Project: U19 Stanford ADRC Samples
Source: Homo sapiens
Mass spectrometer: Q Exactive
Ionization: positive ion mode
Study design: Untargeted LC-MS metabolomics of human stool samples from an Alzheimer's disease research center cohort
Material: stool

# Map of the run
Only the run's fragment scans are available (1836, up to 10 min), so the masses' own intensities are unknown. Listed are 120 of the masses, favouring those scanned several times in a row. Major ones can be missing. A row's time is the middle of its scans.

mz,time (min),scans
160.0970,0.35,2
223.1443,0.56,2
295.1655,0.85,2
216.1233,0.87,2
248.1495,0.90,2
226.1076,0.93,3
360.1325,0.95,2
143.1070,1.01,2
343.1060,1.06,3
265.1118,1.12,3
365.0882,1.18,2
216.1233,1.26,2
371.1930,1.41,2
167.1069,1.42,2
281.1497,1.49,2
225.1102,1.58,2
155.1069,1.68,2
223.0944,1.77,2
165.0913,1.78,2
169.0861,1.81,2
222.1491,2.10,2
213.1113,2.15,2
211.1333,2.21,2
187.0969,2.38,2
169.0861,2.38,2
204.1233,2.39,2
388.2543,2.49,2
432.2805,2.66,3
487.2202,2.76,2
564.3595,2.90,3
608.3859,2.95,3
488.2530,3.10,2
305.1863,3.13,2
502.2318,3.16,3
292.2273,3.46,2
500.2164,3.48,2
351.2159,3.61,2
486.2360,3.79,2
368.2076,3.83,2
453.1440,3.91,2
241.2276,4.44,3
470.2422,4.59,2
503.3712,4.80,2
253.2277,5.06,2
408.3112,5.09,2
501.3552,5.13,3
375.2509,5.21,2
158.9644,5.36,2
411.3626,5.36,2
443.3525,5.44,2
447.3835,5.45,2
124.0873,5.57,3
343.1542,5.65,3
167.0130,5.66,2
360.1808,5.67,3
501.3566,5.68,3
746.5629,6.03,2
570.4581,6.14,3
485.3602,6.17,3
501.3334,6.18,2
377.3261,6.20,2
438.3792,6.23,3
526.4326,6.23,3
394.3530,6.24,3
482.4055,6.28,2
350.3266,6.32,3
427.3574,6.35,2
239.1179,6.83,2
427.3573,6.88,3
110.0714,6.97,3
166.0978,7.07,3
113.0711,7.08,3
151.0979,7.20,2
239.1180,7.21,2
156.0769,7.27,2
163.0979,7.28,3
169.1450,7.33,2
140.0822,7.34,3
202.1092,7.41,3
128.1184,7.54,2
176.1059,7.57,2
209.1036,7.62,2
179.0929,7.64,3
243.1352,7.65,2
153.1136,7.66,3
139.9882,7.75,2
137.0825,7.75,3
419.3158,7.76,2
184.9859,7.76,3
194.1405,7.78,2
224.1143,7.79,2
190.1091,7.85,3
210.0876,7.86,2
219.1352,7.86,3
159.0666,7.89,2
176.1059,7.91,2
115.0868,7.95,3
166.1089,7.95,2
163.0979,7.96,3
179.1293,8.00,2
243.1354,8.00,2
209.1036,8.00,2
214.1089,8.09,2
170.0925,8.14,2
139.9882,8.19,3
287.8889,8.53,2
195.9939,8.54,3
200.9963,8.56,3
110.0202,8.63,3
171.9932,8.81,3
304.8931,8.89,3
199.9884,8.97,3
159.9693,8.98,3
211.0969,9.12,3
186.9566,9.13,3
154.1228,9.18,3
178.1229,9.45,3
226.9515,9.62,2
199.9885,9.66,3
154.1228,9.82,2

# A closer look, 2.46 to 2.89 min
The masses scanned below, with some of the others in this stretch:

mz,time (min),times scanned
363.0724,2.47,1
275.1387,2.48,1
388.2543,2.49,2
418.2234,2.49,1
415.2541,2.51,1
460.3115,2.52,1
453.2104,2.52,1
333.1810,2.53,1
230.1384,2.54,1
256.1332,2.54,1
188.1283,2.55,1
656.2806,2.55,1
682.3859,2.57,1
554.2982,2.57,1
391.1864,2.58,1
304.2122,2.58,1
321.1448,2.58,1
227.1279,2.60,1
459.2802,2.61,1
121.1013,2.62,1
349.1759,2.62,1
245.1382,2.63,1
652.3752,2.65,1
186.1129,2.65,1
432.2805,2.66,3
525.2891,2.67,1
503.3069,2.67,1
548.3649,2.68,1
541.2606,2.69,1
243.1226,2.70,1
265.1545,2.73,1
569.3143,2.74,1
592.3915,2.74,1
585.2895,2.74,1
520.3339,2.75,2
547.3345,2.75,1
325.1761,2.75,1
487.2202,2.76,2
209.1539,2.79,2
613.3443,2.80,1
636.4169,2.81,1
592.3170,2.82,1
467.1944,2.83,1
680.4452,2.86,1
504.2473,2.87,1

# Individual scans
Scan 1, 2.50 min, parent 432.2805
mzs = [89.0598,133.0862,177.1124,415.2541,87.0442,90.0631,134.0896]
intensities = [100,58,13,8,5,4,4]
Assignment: [M+NH4]+ of C18H38O10, probably Nonaethylene glycol, OCCOCCOCCOCCOCCOCCOCCOCCOCCO. Estimated probability 0.88. Likely class: Organooxygen compounds.
Ranked candidates for C18H38O10 [M+NH4]+:
- Nonaethylene glycol, OCCOCCOCCOCCOCCOCCOCCOCCOCCO (88%)
- other (12%)
Peaks:
- 87.0442 C4H7O2+
- 89.0598 C4H9O2+ from *CCOCCO
- 133.0862 C6H13O3+ from *CCOCCOCCO
- 177.1124 C8H17O4+ from *CCOCCOCCOCCO
- 415.2541 C18H39O10+ loss of NH3

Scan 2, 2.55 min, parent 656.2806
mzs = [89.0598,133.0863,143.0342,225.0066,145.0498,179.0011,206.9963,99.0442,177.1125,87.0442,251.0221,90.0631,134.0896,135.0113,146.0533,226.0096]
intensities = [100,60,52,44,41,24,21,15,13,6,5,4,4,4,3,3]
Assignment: Low-mass fragments fit 145.0498 C6H9O4+, 143.0342 C6H7O4+, 133.0863 C6H13O3+, 99.0442 C5H7O2+, 89.0598 C4H9O2+, 87.0442 C4H7O2+.

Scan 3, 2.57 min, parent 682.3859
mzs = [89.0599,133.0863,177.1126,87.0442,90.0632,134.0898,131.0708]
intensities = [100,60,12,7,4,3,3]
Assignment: Likely formula C28H56O17 ([M+NH4]+, ion C28H60NO17+). Estimated probability 0.94. Likely class: Organooxygen compounds.
Ranked candidates for C28H56O17 [M+NH4]+:
- OCCOCCOCCOCCOCCOCCOCCOCCOCCOCCOCCOC1OC(CO)C(O)C(O)C1O (in silico) (16%)
- other (84%)
Peaks:
- 87.0442 C4H7O2+
- 89.0599 C4H9O2+
- 133.0863 C6H13O3+
- 177.1126 C8H17O4+

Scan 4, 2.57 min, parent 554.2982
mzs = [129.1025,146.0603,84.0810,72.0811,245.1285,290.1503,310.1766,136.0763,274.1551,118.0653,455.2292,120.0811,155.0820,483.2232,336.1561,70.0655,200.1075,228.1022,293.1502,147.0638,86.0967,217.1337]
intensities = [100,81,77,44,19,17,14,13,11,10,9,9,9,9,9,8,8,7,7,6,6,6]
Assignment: Best ion formula, uncertain: C29H40N5O6+. Estimated probability 0.69.
Peaks:
- 70.0655 C4H8N+
- 72.0811 C4H10N+
- 84.0810 C5H10N+
- 86.0967 C5H12N+
- 118.0653 C8H8N+
- 120.0811 C8H10N+
- 129.1025 C6H13N2O+
- 136.0763 C8H10NO+
- 146.0603 C9H8NO+
- 155.0820 C7H11N2O2+
- 200.1075 C13H14NO+
- 217.1337 C13H17N2O+
- 228.1022 C14H14NO2+
- 245.1285 C14H17N2O2+
- 274.1551 C15H20N3O2+
- 290.1503 C15H20N3O3+
- 293.1502 C15H21N2O4+
- 310.1766 C15H24N3O4+
- 336.1561 C16H22N3O5+
- 455.2292 C24H31N4O5+ loss of C5H9NO
- 483.2232 C25H31N4O6+ loss of C4H9N

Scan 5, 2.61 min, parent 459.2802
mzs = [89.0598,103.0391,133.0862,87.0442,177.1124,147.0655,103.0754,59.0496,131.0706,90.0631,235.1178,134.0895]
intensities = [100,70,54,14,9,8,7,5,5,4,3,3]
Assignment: [M+H]+ of C20H42O11, probably decaethylene glycol, OCCOCCOCCOCCOCCOCCOCCOCCOCCOCCO. Estimated probability 0.79. Likely class: Organooxygen compounds.
Ranked candidates for C20H42O11 [M+H]+:
- decaethylene glycol, OCCOCCOCCOCCOCCOCCOCCOCCOCCOCCO (79%)
- other (21%)
Peaks:
- 59.0496 C3H7O+
- 87.0442 C4H7O2+
- 89.0598 C4H9O2+ from *CCOCCO
- 103.0391 C4H7O3+
- 103.0754 C5H11O2+
- 131.0706 C6H11O3+
- 133.0862 C6H13O3+ from *CCOCCOCCO
- 147.0655 C6H11O4+
- 177.1124 C8H17O4+ from *CCOCCOCCOCCO

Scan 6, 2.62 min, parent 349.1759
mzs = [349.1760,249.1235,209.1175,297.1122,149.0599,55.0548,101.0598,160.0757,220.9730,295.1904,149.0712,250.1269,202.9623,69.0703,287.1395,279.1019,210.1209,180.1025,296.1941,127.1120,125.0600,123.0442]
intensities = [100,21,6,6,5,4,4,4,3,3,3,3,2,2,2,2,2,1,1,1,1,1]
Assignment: Best ion formula, uncertain: C18H25N2O5+. Estimated probability 0.58.
Peaks:
- 55.0548 C4H7+
- 69.0703 C5H9+
- 101.0598 C5H9O2+
- 123.0442 C7H7O2+
- 125.0600 C7H9O2+
- 127.1120 C8H15O+
- 149.0599 C9H9O2+
- 149.0712 C8H9N2O+
- 160.0757 C10H10NO+
- 180.1025 C10H14NO2+
- 209.1175 C12H17O3+
- 249.1235 C13H17N2O3+
- 287.1395 C16H19N2O3+ loss of C2H6O2
- 349.1760 C18H25N2O5+ precursor

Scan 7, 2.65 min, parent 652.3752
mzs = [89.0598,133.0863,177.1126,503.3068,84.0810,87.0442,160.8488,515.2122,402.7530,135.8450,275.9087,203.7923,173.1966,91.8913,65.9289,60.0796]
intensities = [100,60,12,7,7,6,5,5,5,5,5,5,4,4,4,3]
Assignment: Likely formula C27H54O16 ([M+NH4]+, ion C27H58NO16+). Estimated probability 0.93. Likely class: Organooxygen compounds.
Ranked candidates for C27H54O16 [M+NH4]+:
- OCCOCCOCCOCCOCCOCCOCCOCCOCCOCCOCCOC1OCC(O)C(O)C1O (in silico) (13%)
- OCCOCCOCCOCCOCCOCCOCCOCCOCCOCCOCCOC1OC(CO)C(O)C1O (in silico) (3%)
- COC(=O)C(O)C(O)COCCOCCOCCOCCOCCOCCOCCOCCOCCOCCOCCO (in silico) (3%)
- other (81%)
Peaks:
- 87.0442 C4H7O2+
- 89.0598 C4H9O2+
- 133.0863 C6H13O3+
- 177.1126 C8H17O4+
- 503.3068 C22H47O12+

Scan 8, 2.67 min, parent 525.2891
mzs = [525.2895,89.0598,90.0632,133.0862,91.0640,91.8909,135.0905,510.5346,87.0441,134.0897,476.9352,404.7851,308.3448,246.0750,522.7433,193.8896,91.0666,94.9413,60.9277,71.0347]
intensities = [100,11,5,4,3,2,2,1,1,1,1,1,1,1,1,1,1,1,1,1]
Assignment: Best ion formula, uncertain: C22H46NaO12+.

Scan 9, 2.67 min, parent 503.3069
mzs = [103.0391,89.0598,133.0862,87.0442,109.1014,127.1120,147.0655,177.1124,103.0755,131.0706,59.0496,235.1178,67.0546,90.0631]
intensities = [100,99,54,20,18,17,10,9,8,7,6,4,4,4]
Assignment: undecaethylene glycol, OCCOCCOCCOCCOCCOCCOCCOCCOCCOCCOCCO; C22H46O12, [M+H]+. No standard was run. Estimated probability 0.95. Likely class: Organooxygen compounds.
Ranked candidates for C22H46O12 [M+H]+:
- undecaethylene glycol, OCCOCCOCCOCCOCCOCCOCCOCCOCCOCCOCCO (95%)
- other (5%)
Peaks:
- 59.0496 C3H7O+
- 67.0546 C5H7+
- 87.0442 C4H7O2+
- 89.0598 C4H9O2+ from *CCOCCO
- 103.0391 C4H7O3+
- 103.0755 C5H11O2+
- 109.1014 C8H13+
- 127.1120 C8H15O+
- 131.0706 C6H11O3+
- 133.0862 C6H13O3+ from *CCOCCOCCO
- 147.0655 C6H11O4+
- 177.1124 C8H17O4+ from *CCOCCOCCOCCO
- 235.1178 C10H19O6+

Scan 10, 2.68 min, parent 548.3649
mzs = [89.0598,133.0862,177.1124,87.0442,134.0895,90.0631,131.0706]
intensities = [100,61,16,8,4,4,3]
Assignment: Likely formula C24H50O12 ([M+NH4]+, ion C24H54NO12+). Estimated probability 0.95. Likely class: Organooxygen compounds.
Ranked candidates for C24H50O12 [M+NH4]+:
- CCOCCOCCOCCOCCOCCOCCOCCOCCOCCOCCOCCO (in silico) (13%)
- other (87%)
Peaks:
- 87.0442 C4H7O2+
- 89.0598 C4H9O2+
- 133.0862 C6H13O3+
- 177.1124 C8H17O4+

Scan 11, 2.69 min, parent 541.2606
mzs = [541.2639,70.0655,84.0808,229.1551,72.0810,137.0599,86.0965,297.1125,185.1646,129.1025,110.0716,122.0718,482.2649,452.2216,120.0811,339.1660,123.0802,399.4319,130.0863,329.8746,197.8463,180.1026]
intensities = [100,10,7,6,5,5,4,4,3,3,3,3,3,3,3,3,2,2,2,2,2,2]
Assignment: Low-mass fragments fit 130.0863 C6H12NO2+, 129.1025 C6H13N2O+, 122.0718 C6H8N3+, 120.0811 C8H10N+, 110.0716 C5H8N3+, 86.0965 C5H12N+, 84.0808 C5H10N+, 72.0810 C4H10N+, 70.0655 C4H8N+.

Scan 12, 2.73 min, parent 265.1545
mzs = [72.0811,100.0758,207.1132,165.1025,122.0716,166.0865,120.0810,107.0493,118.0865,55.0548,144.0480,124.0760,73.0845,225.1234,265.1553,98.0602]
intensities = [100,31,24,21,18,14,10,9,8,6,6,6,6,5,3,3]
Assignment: [M+H]+ of C14H20N2O3; a weak lead is Valylphenylalanine, CC(C)C(N)C(=O)NC(Cc1ccccc1)C(=O)O or something close to it. Estimated probability 0.51. Likely class: Carboxylic acids and derivatives.
Ranked candidates for C14H20N2O3 [M+H]+:
- Valylphenylalanine, CC(C)C(N)C(=O)NC(Cc1ccccc1)C(=O)O (10%)
- other (90%)
Peaks:
- 55.0548 C4H7+
- 72.0811 C4H10N+
- 100.0758 C5H10NO+
- 107.0493 C7H7O+
- 118.0865 C5H12NO2+
- 120.0810 C8H10N+
- 124.0760 C7H10NO+
- 165.1025 C9H13N2O+
- 166.0865 C9H12NO2+ loss of C5H9NO
- 207.1132 C11H15N2O2+ loss of C3H6O
- 225.1234 C11H17N2O3+ loss of C3H4
- 265.1553 C14H21N2O3+ precursor

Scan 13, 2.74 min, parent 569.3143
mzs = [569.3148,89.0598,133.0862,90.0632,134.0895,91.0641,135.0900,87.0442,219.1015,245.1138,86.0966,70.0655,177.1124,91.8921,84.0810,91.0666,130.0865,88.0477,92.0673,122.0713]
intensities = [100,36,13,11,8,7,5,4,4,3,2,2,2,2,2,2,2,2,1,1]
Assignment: [M+Na]+ of C24H50O13, probably dodecaethylene glycol, OCCOCCOCCOCCOCCOCCOCCOCCOCCOCCOCCOCCO. Estimated probability 0.78. Likely class: Organooxygen compounds. This ion alone may not settle the call.
Peaks:
- 87.0442 C4H7O2+
- 89.0598 C4H9O2+ from *CCOCCO
- 133.0862 C6H13O3+ from *CCOCCOCCO
- 177.1124 C8H17O4+ from *CCOCCOCCOCCO
- 219.1015 C13H15O3+
- 569.3148 C24H50NaO13+ precursor

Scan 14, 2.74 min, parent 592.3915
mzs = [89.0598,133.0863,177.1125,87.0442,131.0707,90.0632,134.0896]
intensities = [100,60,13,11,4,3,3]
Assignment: Likely formula C26H54O13 ([M+NH4]+, ion C26H58NO13+). Estimated probability 0.77. Likely class: Organooxygen compounds.
Ranked candidates for C26H54O13 [M+NH4]+:
- CCOCCOCCOCCOCCOCCOCCOCCOCCOCCOCCOCCOCCO (43%)
- OCCOCCOCCOCCOCCOCCCCOCCOCCOCCOCCOCCOCCO (5%)
- other (52%)
Peaks:
- 87.0442 C4H7O2+
- 89.0598 C4H9O2+
- 133.0863 C6H13O3+
- 177.1125 C8H17O4+

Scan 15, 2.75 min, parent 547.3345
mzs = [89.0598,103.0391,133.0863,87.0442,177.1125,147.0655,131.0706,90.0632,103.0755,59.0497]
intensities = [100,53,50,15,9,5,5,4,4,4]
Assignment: Appears at about the same time as scan 13, and the two masses fit one molecule, C24H50O13, as [M+Na]+ there and [M+H]+ here. [M+H]+ of C24H50O13, probably dodecaethylene glycol, OCCOCCOCCOCCOCCOCCOCCOCCOCCOCCOCCOCCO. Estimated probability 0.81. Likely class: Organooxygen compounds.
Ranked candidates for C24H50O13 [M+H]+:
- dodecaethylene glycol, OCCOCCOCCOCCOCCOCCOCCOCCOCCOCCOCCOCCO (81%)
- other (19%)
Peaks:
- 87.0442 C4H7O2+
- 89.0598 C4H9O2+ from *CCOCCO
- 103.0391 C4H7O3+
- 131.0706 C6H11O3+
- 133.0863 C6H13O3+ from *CCOCCOCCO
- 147.0655 C6H11O4+
- 177.1125 C8H17O4+ from *CCOCCOCCOCCO

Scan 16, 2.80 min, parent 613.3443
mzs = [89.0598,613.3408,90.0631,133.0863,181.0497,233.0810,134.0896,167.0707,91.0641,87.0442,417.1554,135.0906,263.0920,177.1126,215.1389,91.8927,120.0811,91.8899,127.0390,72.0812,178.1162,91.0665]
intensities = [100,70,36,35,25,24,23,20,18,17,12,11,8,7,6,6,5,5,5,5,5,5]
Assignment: Low-mass fragments fit 167.0707 C9H11O3+, 133.0863 C6H13O3+, 127.0390 C6H7O3+, 120.0811 C8H10N+, 89.0598 C4H9O2+, 87.0442 C4H7O2+.

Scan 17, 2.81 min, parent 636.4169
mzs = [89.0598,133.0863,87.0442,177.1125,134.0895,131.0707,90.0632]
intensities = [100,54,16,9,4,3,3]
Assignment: Likely formula C28H58O14 ([M+NH4]+, ion C28H62NO14+). Estimated probability 0.94. Likely class: Organooxygen compounds.
Ranked candidates for C28H58O14 [M+NH4]+:
- CCOCCOCCOCCOCCOCCOCCOCCOCCOCCOCCOCCOCCOCCO (19%)
- OCCOCCOCCOCCOCCOCCOCCCCOCCOCCOCCOCCOCCOCCO (in silico) (13%)
- other (68%)
Peaks:
- 87.0442 C4H7O2+
- 89.0598 C4H9O2+
- 133.0863 C6H13O3+
- 177.1125 C8H17O4+

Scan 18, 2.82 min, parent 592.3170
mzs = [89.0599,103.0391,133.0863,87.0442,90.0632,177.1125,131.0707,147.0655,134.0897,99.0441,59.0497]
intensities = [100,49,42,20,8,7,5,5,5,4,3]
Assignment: Best ion formula, uncertain: C24H50NO15+. Estimated probability 0.64.
Peaks:
- 87.0442 C4H7O2+
- 89.0599 C4H9O2+
- 103.0391 C4H7O3+
- 131.0707 C6H11O3+
- 133.0863 C6H13O3+
- 147.0655 C6H11O4+
- 177.1125 C8H17O4+

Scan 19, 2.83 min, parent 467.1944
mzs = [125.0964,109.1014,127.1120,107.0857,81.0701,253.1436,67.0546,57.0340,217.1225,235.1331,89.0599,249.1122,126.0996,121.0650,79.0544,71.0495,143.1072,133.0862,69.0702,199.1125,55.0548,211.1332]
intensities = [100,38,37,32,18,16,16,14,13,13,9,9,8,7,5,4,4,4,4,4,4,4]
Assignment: Low-mass fragments fit 127.1120 C8H15O+, 125.0964 C8H13O+, 121.0650 C8H9O+, 109.1014 C8H13+, 107.0857 C8H11+, 89.0599 C4H9O2+, 81.0701 C6H9+, 67.0546 C5H7+, 57.0340 C3H5O+. Ranked ion formulas (unconfirmed): C27H28N2NaO4+, score 0.09.

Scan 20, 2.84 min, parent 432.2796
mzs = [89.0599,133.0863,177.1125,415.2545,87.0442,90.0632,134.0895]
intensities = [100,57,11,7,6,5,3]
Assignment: [M+NH4]+ of C18H38O10, probably Nonaethylene glycol, OCCOCCOCCOCCOCCOCCOCCOCCOCCO. Estimated probability 0.87. Likely class: Organooxygen compounds.
Ranked candidates for C18H38O10 [M+NH4]+:
- Nonaethylene glycol, OCCOCCOCCOCCOCCOCCOCCOCCOCCO (87%)
- other (13%)
Peaks:
- 87.0442 C4H7O2+
- 89.0599 C4H9O2+ from *CCOCCO
- 133.0863 C6H13O3+ from *CCOCCOCCO
- 177.1125 C8H17O4+ from *CCOCCOCCOCCO
- 415.2545 C18H39O10+ loss of NH3

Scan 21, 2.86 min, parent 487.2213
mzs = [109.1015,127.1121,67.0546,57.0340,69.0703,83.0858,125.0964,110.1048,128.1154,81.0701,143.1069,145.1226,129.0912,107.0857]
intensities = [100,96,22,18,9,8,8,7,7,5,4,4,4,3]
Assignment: Low-mass fragments fit 127.1121 C8H15O+, 125.0964 C8H13O+, 109.1015 C8H13+, 83.0858 C6H11+, 81.0701 C6H9+, 69.0703 C5H9+, 67.0546 C5H7+, 57.0340 C3H5O+.

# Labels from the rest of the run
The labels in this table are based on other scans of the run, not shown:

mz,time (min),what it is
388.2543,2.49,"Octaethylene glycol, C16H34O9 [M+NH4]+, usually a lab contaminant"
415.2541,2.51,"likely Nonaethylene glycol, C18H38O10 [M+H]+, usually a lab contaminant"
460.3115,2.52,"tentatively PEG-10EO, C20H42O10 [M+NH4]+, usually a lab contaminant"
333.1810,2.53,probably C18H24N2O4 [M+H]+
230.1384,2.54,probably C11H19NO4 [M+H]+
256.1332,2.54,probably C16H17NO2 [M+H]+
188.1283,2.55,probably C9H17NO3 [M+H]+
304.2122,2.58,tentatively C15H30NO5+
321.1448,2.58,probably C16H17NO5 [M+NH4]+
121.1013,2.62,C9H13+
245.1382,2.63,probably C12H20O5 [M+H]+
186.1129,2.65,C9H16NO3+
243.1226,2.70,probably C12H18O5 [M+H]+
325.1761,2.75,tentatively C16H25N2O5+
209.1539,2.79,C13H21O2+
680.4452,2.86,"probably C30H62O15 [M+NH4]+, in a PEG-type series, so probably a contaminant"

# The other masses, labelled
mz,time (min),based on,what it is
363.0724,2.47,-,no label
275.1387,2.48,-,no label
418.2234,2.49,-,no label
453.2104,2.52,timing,"probably [M+K]+ of the molecule that gives 415.2541 (likely Nonaethylene glycol), usually a lab contaminant"
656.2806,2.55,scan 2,no label
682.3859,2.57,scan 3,probably C28H56O17 [M+NH4]+
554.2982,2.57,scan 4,tentatively C29H40N5O6+
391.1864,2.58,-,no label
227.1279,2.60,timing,probably [M+H-H2O]+ of the molecule that gives 245.1382 (C12H20O5)
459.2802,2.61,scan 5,"likely decaethylene glycol, C20H42O11 [M+H]+, usually a lab contaminant"
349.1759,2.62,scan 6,tentatively C18H25N2O5+
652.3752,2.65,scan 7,probably C27H54O16 [M+NH4]+
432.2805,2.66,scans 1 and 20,"likely Nonaethylene glycol, C18H38O10 [M+NH4]+, usually a lab contaminant"
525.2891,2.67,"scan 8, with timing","probably [M+Na]+ of the molecule that gives 503.3069 (undecaethylene glycol), usually a lab contaminant"
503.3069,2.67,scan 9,"undecaethylene glycol, C22H46O12 [M+H]+, usually a lab contaminant"
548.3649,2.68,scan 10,"probably C24H50O12 [M+NH4]+, in a PEG-type series, so probably a contaminant"
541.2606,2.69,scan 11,no label
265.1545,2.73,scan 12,"tentatively Valylphenylalanine or an isomer, C14H20N2O3 [M+H]+"
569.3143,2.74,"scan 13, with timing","probably [M+Na]+ of the molecule that gives 547.3345 (likely dodecaethylene glycol), usually a lab contaminant"
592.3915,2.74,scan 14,"probably C26H54O13 [M+NH4]+, in a PEG-type series, so probably a contaminant"
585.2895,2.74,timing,"probably [M+K]+ of the molecule that gives 547.3345 (likely dodecaethylene glycol), usually a lab contaminant"
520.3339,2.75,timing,"probably [M+NH4]+ of the molecule that gives 503.3069 (undecaethylene glycol), usually a lab contaminant"
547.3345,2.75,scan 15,"likely dodecaethylene glycol, C24H50O13 [M+H]+, usually a lab contaminant"
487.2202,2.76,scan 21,no label
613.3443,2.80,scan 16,no label
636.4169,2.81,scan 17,"probably C28H58O14 [M+NH4]+, in a PEG-type series, so probably a contaminant"
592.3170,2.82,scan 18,tentatively C24H50NO15+
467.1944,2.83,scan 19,no label
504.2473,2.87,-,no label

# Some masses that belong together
- At 2.51 min, 2 masses probably come from one molecule, likely Nonaethylene glycol (C18H38O10), usually a lab contaminant: 415.2541 [M+H]+ and 453.2104 [M+K]+.
- At 2.63 min, 2 masses probably come from one molecule, C12H20O5: 245.1382 [M+H]+ and 227.1279 [M+H-H2O]+.
- At 2.67 min, 3 masses probably come from one molecule, undecaethylene glycol (C22H46O12), usually a lab contaminant: 503.3069 [M+H]+, 525.2891 [M+Na]+ and 520.3339 [M+NH4]+.
- At 2.75 min, 3 masses probably come from one molecule, likely dodecaethylene glycol (C24H50O13), usually a lab contaminant: 547.3345 [M+H]+, 569.3143 [M+Na]+ and 585.2895 [M+K]+.